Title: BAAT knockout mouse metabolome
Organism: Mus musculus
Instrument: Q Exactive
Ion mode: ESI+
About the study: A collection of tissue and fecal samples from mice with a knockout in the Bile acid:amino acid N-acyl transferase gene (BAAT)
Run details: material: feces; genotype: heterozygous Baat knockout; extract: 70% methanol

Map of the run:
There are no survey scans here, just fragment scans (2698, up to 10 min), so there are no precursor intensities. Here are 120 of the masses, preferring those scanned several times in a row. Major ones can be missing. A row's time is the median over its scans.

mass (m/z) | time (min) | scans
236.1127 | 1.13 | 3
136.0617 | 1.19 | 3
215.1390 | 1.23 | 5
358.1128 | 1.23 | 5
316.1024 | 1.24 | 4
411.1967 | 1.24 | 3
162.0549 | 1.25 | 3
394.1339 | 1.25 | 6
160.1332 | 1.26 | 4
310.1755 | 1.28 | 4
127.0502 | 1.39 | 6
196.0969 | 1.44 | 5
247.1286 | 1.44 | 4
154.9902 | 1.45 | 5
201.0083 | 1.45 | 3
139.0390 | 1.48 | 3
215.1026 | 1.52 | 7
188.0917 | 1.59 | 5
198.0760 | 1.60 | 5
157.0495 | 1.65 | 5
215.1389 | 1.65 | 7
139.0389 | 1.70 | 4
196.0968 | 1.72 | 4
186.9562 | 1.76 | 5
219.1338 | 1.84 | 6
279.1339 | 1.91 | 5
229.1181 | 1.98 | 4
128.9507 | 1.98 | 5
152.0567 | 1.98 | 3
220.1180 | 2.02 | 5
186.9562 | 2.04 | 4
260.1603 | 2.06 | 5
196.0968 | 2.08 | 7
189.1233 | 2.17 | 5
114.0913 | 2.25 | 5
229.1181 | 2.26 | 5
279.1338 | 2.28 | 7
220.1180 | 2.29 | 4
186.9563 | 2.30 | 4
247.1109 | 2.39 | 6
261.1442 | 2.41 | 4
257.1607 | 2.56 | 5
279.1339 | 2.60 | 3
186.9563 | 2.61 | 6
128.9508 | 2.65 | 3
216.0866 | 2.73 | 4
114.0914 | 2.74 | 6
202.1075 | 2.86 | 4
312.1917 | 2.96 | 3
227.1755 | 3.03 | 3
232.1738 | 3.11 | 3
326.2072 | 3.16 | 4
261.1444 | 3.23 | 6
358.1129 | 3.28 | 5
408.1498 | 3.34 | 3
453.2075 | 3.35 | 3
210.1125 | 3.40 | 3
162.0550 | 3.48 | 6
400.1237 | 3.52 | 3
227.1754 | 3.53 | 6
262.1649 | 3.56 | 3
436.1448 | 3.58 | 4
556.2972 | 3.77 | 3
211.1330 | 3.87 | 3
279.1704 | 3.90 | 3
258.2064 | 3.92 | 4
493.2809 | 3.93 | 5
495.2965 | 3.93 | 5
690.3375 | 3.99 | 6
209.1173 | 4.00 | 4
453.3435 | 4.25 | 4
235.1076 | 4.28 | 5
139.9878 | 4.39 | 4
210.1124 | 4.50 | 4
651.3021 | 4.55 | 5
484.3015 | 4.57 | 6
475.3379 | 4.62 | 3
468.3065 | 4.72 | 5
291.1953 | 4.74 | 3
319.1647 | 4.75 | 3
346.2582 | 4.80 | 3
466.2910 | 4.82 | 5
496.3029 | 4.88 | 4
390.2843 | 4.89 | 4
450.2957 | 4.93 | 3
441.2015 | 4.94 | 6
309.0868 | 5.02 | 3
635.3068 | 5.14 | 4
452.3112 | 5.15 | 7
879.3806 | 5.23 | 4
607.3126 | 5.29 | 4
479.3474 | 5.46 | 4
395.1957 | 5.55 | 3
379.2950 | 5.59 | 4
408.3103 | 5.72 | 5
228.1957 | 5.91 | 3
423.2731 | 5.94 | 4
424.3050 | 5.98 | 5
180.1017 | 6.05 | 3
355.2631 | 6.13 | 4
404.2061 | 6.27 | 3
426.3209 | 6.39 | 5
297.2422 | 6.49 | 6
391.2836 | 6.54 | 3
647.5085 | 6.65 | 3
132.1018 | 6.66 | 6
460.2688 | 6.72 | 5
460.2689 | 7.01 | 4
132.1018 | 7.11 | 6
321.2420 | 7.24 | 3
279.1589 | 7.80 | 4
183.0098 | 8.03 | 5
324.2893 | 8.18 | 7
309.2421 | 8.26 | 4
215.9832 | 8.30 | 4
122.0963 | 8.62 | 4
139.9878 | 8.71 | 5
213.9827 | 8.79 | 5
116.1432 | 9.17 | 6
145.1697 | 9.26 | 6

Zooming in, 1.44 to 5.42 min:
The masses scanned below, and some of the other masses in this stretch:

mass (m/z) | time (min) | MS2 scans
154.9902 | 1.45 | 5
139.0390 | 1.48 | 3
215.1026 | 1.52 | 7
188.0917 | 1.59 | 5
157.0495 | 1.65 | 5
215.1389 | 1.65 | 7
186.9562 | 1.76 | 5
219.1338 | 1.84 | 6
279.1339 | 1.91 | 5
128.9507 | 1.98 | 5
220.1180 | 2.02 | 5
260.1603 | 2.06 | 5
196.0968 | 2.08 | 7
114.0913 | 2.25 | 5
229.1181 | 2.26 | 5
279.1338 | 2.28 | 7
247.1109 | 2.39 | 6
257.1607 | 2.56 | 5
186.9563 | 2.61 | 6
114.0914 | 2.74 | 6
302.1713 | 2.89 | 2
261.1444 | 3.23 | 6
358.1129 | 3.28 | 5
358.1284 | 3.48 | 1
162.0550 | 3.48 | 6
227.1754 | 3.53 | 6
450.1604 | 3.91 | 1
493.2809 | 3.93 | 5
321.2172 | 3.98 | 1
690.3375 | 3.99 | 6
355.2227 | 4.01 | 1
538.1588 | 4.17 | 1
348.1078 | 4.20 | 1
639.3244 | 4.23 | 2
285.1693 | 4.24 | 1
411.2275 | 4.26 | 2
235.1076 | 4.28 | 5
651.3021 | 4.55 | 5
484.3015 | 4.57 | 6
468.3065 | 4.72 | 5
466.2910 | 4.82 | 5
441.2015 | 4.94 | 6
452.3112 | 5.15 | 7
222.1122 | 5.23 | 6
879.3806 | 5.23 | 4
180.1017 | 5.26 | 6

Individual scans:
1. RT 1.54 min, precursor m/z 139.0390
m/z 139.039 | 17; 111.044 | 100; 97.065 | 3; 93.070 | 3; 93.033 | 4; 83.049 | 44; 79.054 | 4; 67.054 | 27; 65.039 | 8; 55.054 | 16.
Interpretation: Composition C7H7O3+; not identified further.
Peak formulas, by exact mass: 139.039 precursor; 111.044 C6H7O2+ (CO lost); 83.049 C5H7O+ (C2O2 lost); 67.054 C5H7+ (C2O3 lost); 65.039 C5H5+ (C2H2O3 lost); 55.054 C4H7+ (C3O3 lost)

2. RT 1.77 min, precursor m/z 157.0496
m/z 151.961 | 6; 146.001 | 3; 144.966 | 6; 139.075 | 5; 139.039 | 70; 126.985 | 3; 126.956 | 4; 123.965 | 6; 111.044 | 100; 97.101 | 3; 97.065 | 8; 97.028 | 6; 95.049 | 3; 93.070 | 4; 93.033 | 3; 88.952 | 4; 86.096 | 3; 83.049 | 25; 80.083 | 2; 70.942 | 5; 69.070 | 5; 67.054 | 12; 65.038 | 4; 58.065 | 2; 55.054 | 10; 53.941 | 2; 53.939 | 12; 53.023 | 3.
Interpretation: Ion C7H9O4+, likely [M+H]+ of C7H8O4; structure open.
Peak formulas, by exact mass: 139.039 C7H7O3+ (H2O lost); 111.044 C6H7O2+ (CH2O2 lost); 97.028 C5H5O2+ (C2H4O2 lost); 83.049 C5H7O+ (C2H2O3 lost); 69.070 C5H9+ (C2O4 lost); 67.054 C5H7+ (C2H2O4 lost); 55.054 C4H7+

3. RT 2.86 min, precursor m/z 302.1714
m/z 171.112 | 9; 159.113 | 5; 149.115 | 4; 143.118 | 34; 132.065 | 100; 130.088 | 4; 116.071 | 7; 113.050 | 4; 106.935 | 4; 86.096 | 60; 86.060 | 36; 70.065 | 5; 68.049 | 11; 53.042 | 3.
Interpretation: Ion C13H24N3O5+, likely [M+H]+ of C13H23N3O5; structure open. Likely class: Carboxylic acids and derivatives.
Candidates for C13H23N3O5 [M+H]+, with the chance of each: CC(C)CC(NC(=O)CN)C(=O)N1CC(O)CC1C(=O)O: 0.27; CCC(C)C(NC(=O)CN)C(=O)N1CC(O)CC1C(=O)O (in silico): 0.06; none of these: 0.67
Peak formulas, by exact mass: 171.112 C8H15N2O2+; 159.113 C7H15N2O2+; 143.118 C7H15N2O+; 132.065 C5H10NO3+; 116.071 C5H10NO2+; 86.096 C5H12N+; 86.060 C4H8NO+; 70.065 C4H8N+; 68.049 C4H6N+

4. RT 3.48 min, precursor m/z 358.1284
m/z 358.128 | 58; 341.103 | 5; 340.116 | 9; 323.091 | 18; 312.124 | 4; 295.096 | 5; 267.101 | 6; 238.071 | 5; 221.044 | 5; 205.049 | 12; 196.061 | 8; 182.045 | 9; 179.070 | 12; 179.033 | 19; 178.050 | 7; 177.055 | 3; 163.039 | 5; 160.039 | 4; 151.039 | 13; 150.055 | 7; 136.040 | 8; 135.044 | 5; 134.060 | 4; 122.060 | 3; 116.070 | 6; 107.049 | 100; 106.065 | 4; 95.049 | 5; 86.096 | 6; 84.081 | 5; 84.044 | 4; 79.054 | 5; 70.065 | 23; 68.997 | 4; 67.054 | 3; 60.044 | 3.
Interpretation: The ion is best explained as C19H20NO6+.
Peak formulas, by exact mass: 358.128 precursor; 341.103 C19H17O6+ (NH3 lost); 323.091 C19H15O5+ (H2O + NH3 lost); 312.124 C18H18NO4+ (CH2O2 lost); 295.096 C18H15O4+ (CH5NO2 lost); 267.101 C17H15O3+ (C2H5NO3 lost); 238.071 C11H12NO5+; 221.044 C11H9O5+; 205.049 C11H9O4+; 196.061 C9H10NO4+; 182.045 C8H8NO4+; 179.070 C10H11O3+; 179.033 C9H7O4+; 178.050 C9H8NO3+; 163.039 C9H7O3+; 151.039 C8H7O3+; 150.055 C8H8NO2+; 136.040 C7H6NO2+; 135.044 C8H7O2+; 116.070 C5H10NO2+; 107.049 C7H7O+; 106.065 C7H8N+; 95.049 C6H7O+; 86.096 C5H12N+; 84.081 C5H10N+; 84.044 C4H6NO+; 79.054 C6H7+; 70.065 C4H8N+; 68.997 C3HO2+

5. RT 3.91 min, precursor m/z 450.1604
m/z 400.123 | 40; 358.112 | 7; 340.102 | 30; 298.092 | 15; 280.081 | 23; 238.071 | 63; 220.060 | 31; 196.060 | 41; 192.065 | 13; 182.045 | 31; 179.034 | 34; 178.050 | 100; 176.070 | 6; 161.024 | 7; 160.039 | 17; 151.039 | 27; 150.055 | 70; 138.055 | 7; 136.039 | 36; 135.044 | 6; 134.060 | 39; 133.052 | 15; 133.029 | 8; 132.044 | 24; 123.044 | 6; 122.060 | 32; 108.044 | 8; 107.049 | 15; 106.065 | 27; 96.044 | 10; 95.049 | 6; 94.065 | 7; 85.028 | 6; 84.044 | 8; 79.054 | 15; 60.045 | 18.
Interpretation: Composition C18H28NO12+; not identified further. Likely class: Carboxylic acids and derivatives.
Peak formulas, by exact mass: 400.123 C17H22NO10+; 358.112 C15H20NO9+ (C3H8O3 lost); 340.102 C15H18NO8+; 298.092 C13H16NO7+; 238.071 C11H12NO5+; 220.060 C11H10NO4+; 196.060 C9H10NO4+; 192.065 C10H10NO3+; 182.045 C8H8NO4+; 179.034 C9H7O4+; 178.050 C9H8NO3+; 176.070 C10H10NO2+; 161.024 C9H5O3+; 160.039 C9H6NO2+; 151.039 C8H7O3+; 150.055 C8H8NO2+; 138.055 C7H8NO2+; 136.039 C7H6NO2+; 135.044 C8H7O2+; 134.060 C8H8NO+; 133.052 C8H7NO+•; 133.029 C8H5O2+; 132.044 C8H6NO+; 123.044 C7H7O2+; 122.060 C7H8NO+; 108.044 C6H6NO+; 107.049 C7H7O+; 106.065 C7H8N+; 96.044 C5H6NO+; 95.049 C6H7O+; 94.065 C6H8N+; 85.028 C4H5O2+; 84.044 C4H6NO+; 79.054 C6H7+; 60.045 C2H6NO+

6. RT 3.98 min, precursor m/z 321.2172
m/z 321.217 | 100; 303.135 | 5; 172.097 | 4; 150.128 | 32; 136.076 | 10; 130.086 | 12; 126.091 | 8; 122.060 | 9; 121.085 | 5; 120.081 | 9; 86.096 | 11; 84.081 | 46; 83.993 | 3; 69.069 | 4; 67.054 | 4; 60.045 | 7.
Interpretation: Ion C18H29N2O3+; neutral C18H28N2O3, RDBE 6; structure open.
Peak formulas, by exact mass: 321.217 precursor; 172.097 C8H14NO3+; 150.128 C10H16N+; 136.076 C8H10NO+; 130.086 C6H12NO2+; 126.091 C7H12NO+; 122.060 C7H8NO+; 121.085 C5H13O3+; 120.081 C8H10N+; 86.096 C5H12N+; 84.081 C5H10N+; 69.069 C5H9+; 67.054 C5H7+; 60.045 C2H6NO+

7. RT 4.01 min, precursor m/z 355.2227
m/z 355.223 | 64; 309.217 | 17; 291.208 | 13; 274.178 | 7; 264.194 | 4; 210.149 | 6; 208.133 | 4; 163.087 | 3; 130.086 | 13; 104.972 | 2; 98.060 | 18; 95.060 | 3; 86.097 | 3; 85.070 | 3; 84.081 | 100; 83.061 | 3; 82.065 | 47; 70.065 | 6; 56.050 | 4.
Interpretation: Ion C18H31N2O5+; neutral C18H30N2O5, RDBE 5; structure open.
Peak formulas, by exact mass: 355.223 precursor; 309.217 C17H29N2O3+ (CH2O2 lost); 210.149 C12H20NO2+; 208.133 C12H18NO2+; 130.086 C6H12NO2+; 98.060 C5H8NO+; 84.081 C5H10N+; 82.065 C5H8N+; 70.065 C4H8N+; 56.050 C3H6N+

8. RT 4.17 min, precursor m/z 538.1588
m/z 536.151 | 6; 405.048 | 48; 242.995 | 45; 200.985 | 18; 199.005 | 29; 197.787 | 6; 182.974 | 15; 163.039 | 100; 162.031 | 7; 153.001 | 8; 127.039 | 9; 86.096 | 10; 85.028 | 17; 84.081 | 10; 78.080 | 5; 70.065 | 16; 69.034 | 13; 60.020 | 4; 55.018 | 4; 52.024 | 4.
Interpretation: Ion C21H32NO13S+, likely [M+NH4]+ of C21H28O13S; structure open. Likely class: Cinnamic acids and derivatives.
Peak formulas, by exact mass: 405.048 C15H17O11S+; 242.995 C9H7O6S+; 200.985 C7H5O5S+; 199.005 C8H7O4S+; 163.039 C9H7O3+; 153.001 C7H5O2S+; 127.039 C6H7O3+; 85.028 C4H5O2+; 69.034 C4H5O+

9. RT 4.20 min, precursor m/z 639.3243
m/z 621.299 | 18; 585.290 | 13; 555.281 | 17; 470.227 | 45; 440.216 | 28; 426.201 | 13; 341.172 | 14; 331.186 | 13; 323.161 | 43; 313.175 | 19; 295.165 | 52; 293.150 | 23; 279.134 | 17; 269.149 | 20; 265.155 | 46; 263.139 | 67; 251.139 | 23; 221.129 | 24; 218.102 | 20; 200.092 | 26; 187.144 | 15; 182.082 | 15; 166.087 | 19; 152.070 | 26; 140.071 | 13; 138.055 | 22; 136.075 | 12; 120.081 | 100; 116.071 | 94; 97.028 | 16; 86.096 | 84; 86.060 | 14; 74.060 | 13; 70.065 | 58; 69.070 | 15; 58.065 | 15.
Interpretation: Ion C30H47N4O11+, likely [M+H]+ of C30H46N4O11; structure open. Likely class: Carboxylic acids and derivatives.
Candidates for C30H46N4O11 [M+H]+, with the chance of each: CCC(C)C(NC(=O)C(NCC(=O)C(O)C(O)C(O)CO)C(C)O)C(=O)NC(Cc1ccccc1)C(=O)N1CCCC1C(=O)O (in silico): 0.22; none of these: 0.78
Peak formulas, by exact mass: 585.290 C30H41N4O8+ (3 H2O lost); 470.227 C22H34N2O9+•; 440.216 C21H32N2O8+•; 426.201 C20H30N2O8+•; 341.172 C19H23N3O3+•; 331.186 C15H27N2O6+; 323.161 C16H23N2O5+; 313.175 C15H25N2O5+; 295.165 C15H23N2O4+; 293.150 C15H21N2O4+; 279.134 C14H19N2O4+; 269.149 C13H21N2O4+; 265.155 C14H21N2O3+; 263.139 C14H19N2O3+; 251.139 C13H19N2O3+; 221.129 C12H17N2O2+; 218.102 C9H16NO5+; 200.092 C9H14NO4+; 187.144 C9H19N2O2+; 166.087 C9H12NO2+; 152.070 C8H10NO2+; 140.071 C7H10NO2+; 138.055 C7H8NO2+; 136.075 C8H10NO+; 120.081 C8H10N+; 116.071 C5H10NO2+; 97.028 C5H5O2+; 86.096 C5H12N+; 86.060 C4H8NO+; 74.060 C3H8NO+; 70.065 C4H8N+; 69.070 C5H9+; 58.065 C3H8N+

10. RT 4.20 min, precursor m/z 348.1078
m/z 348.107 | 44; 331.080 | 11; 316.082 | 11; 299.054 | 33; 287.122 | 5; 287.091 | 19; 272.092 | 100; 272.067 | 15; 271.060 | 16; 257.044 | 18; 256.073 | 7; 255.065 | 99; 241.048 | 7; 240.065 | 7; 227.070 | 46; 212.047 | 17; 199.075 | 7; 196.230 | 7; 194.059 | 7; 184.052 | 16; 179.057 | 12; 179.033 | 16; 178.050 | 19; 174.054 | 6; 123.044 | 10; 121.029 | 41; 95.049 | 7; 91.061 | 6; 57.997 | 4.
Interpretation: Composition C17H18NO7+; not identified further.
Peak formulas, by exact mass: 348.107 precursor; 331.080 C17H15O7+ (NH3 lost); 316.082 C16H14NO6+ (CH4O lost); 299.054 C16H11O6+; 287.091 C16H15O5+ (CH3NO2 lost); 272.092 C15H14NO4+ (C2H4O3 lost); 272.067 C15H12O5+•; 271.060 C15H11O5+ (C2H7NO2 lost); 257.044 C14H9O5+ (C3H9NO2 lost); 255.065 C15H11O4+ (C2H7NO3 lost); 241.048 C14H9O4+; 240.065 C14H10NO3+; 227.070 C14H11O3+; 212.047 C13H8O3+•; 199.075 C13H11O2+; 184.052 C12H8O2+•; 179.057 C9H9NO3+•; 179.033 C9H7O4+; 178.050 C9H8NO3+; 174.054 C10H8NO2+; 123.044 C7H7O2+; 121.029 C7H5O2+; 95.049 C6H7O+

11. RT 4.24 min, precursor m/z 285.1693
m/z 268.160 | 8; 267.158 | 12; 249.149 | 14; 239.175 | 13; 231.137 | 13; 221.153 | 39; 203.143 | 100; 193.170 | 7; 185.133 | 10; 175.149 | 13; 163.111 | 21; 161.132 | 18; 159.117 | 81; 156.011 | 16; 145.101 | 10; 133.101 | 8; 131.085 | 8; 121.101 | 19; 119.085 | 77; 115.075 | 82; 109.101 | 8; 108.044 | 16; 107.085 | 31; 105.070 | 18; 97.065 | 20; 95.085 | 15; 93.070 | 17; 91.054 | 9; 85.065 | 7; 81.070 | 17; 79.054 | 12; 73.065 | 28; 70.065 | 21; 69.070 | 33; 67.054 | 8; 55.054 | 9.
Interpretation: The ion is best explained as C15H25O5+.
Peak formulas, by exact mass: 249.149 C15H21O3+ (2 H2O lost); 231.137 C15H19O2+ (3 H2O lost); 221.153 C14H21O2+ (CH2O2 + H2O lost); 203.143 C14H19O+; 185.133 C14H17+; 175.149 C13H19+; 163.111 C11H15O+; 161.132 C12H17+; 159.117 C12H15+; 145.101 C11H13+; 133.101 C10H13+; 131.085 C10H11+; 121.101 C9H13+; 119.085 C9H11+; 115.075 C6H11O2+; 109.101 C8H13+; 107.085 C8H11+; 105.070 C8H9+; 97.065 C6H9O+; 95.085 C7H11+; 93.070 C7H9+; 91.054 C7H7+; 85.065 C5H9O+; 81.070 C6H9+; 79.054 C6H7+; 73.065 C4H9O+; 69.070 C5H9+; 67.054 C5H7+; 55.054 C4H7+

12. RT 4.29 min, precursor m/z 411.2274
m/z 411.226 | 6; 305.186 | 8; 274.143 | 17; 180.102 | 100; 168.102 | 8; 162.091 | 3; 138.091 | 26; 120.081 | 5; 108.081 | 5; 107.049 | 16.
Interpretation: Ion C24H31N2O4+, likely [M+H]+ of C24H30N2O4; structure open.
Peak formulas, by exact mass: 411.226 precursor; 305.186 C17H25N2O3+; 274.143 C16H20NO3+; 180.102 C10H14NO2+; 168.102 C9H14NO2+; 138.091 C8H12NO+; 120.081 C8H10N+; 108.081 C7H10N+; 107.049 C7H7O+

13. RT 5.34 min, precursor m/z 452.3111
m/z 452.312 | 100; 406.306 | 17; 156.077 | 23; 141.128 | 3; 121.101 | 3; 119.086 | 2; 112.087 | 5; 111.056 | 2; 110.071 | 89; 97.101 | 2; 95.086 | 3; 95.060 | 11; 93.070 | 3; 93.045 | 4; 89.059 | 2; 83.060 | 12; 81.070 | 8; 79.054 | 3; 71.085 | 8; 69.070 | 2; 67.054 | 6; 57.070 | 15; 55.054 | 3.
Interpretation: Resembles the [M+H-H2O]+ spectrum of His-CA (CC(CCC(=O)NC(Cc1c[nH]cn1)C(=O)O)C1CCC2C3C(O)CC4CC(O)CCC4(C)C3CC(O)C12C, m/z 528.3432); the precursor differs by -C6H4. (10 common, 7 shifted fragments) Ion formula C24H42N3O5+. The scaffold is a hypothesis.
Peak formulas, by exact mass: 452.312 precursor; 156.077 C6H10N3O2+; 121.101 C9H13+; 119.086 C9H11+; 112.087 C5H10N3+; 110.071 C5H8N3+; 95.086 C7H11+; 95.060 C5H7N2+; 93.070 C7H9+; 93.045 C5H5N2+; 83.060 C4H7N2+; 81.070 C6H9+; 79.054 C6H7+; 71.085 C5H11+; 69.070 C5H9+; 67.054 C5H7+; 57.070 C4H9+; 55.054 C4H7+

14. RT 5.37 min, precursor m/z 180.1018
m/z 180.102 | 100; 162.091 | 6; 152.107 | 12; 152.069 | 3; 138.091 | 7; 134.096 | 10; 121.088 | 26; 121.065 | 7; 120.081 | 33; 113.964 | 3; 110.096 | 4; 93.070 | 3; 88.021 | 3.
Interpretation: Composition C10H14NO2+; not identified further. Likely class: Pyridines and derivatives.
Peak formulas, by exact mass: 180.102 precursor; 162.091 C10H12NO+ (H2O lost); 152.107 C9H14NO+ (CO lost); 138.091 C8H12NO+ (C2H2O lost); 134.096 C9H12N+ (CH2O2 lost); 121.088 C8H11N+•; 121.065 C8H9O+ (C2H5NO lost); 120.081 C8H10N+ (C2H4O2 lost); 110.096 C7H12N+ (C3H2O2 lost); 93.070 C7H9+ (C3H5NO2 lost)

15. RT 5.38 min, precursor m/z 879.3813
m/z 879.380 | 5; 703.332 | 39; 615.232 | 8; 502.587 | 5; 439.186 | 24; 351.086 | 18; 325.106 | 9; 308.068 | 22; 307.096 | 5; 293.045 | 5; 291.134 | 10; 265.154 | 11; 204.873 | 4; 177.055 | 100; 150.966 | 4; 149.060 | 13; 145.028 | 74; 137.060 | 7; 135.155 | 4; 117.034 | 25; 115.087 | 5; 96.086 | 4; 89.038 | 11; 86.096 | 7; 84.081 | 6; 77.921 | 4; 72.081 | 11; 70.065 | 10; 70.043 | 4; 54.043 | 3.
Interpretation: Ion C48H55N4O12+, likely [M+H]+ of C48H54N4O12; structure open.
Candidates for C48H54N4O12 [M+H]+, with the chance of each: COc1cc(C=CC(=O)NCCCCNC(=O)C=Cc2cc(OC)c3c(c2)C(C(=O)NCCCCNC(=O)C=Cc2ccc(O)c(OC)c2)C(c2ccc(O)c(OC)c2)O3)ccc1O (in silico): 0.14; none of these: 0.86
Peak formulas, by exact mass: 879.380 precursor; 703.332 C38H47N4O9+; 615.232 C34H35N2O9+; 439.186 C24H27N2O6+; 351.086 C20H15O6+; 307.096 C19H15O4+; 291.134 C15H19N2O4+; 265.154 C14H21N2O3+; 177.055 C10H9O3+; 149.060 C9H9O2+; 145.028 C9H5O2+; 137.060 C8H9O2+; 117.034 C8H5O+; 115.087 C5H11N2O+; 89.038 C7H5+; 86.096 C5H12N+; 84.081 C5H10N+; 72.081 C4H10N+; 70.065 C4H8N+

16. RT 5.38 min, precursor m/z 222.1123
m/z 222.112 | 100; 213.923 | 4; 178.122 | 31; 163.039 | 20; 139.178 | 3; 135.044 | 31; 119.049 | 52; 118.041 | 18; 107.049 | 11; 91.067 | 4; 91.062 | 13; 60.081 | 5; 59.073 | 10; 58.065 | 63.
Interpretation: Composition C12H16NO3+; not identified further.
Peak formulas, by exact mass: 222.112 precursor; 178.122 C11H16NO+ (CO2 lost); 163.039 C9H7O3+ (C3H9N lost); 135.044 C8H7O2+ (C4H9NO lost); 119.049 C8H7O+; 118.041 C8H6O+•; 107.049 C7H7O+; 60.081 C3H10N+; 58.065 C3H8N+

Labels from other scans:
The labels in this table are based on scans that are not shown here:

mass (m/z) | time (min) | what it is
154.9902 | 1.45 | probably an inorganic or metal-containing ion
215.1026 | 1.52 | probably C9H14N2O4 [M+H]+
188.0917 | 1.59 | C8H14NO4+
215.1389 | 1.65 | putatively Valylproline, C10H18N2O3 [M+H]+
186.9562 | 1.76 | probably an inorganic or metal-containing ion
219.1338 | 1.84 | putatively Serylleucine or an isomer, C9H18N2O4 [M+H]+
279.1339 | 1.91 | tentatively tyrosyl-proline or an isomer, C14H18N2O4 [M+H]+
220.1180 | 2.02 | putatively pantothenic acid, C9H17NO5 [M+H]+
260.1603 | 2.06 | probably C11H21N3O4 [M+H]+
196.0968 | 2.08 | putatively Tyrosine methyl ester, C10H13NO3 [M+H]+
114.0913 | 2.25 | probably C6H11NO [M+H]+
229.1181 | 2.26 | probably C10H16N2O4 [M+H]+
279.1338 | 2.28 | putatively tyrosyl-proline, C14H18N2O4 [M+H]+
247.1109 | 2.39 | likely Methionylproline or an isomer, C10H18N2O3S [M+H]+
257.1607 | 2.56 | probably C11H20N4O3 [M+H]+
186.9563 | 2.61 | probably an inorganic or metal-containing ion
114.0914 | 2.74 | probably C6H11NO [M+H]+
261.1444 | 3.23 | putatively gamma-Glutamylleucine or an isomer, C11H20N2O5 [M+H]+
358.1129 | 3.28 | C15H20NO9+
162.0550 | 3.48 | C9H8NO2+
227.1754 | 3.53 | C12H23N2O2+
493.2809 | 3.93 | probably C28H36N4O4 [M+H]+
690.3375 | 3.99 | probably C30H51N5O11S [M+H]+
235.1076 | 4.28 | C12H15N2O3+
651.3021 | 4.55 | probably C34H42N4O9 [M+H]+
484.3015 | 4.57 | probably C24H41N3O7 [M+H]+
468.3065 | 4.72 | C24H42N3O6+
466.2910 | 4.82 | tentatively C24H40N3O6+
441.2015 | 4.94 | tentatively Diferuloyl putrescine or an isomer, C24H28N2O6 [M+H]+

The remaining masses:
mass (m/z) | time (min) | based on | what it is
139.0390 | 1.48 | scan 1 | C7H7O3+
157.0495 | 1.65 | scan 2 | probably C7H8O4 [M+H]+
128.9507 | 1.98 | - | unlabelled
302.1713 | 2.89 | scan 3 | probably C13H23N3O5 [M+H]+
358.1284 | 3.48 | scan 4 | C19H20NO6+
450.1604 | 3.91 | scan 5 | C18H28NO12+
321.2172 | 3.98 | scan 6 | C18H29N2O3+
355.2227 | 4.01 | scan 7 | C18H31N2O5+
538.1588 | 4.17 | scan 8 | probably C21H28O13S [M+NH4]+
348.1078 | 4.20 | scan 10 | C17H18NO7+
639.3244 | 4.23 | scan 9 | probably C30H46N4O11 [M+H]+
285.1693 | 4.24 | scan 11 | C15H25O5+
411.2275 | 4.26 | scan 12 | probably C24H30N2O4 [M+H]+
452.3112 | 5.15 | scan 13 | C24H42N3O5+
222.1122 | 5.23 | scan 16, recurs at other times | C12H16NO3+ (perhaps background, or a peak's tail)
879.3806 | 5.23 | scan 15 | probably C48H54N4O12 [M+H]+
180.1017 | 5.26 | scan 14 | C10H14NO2+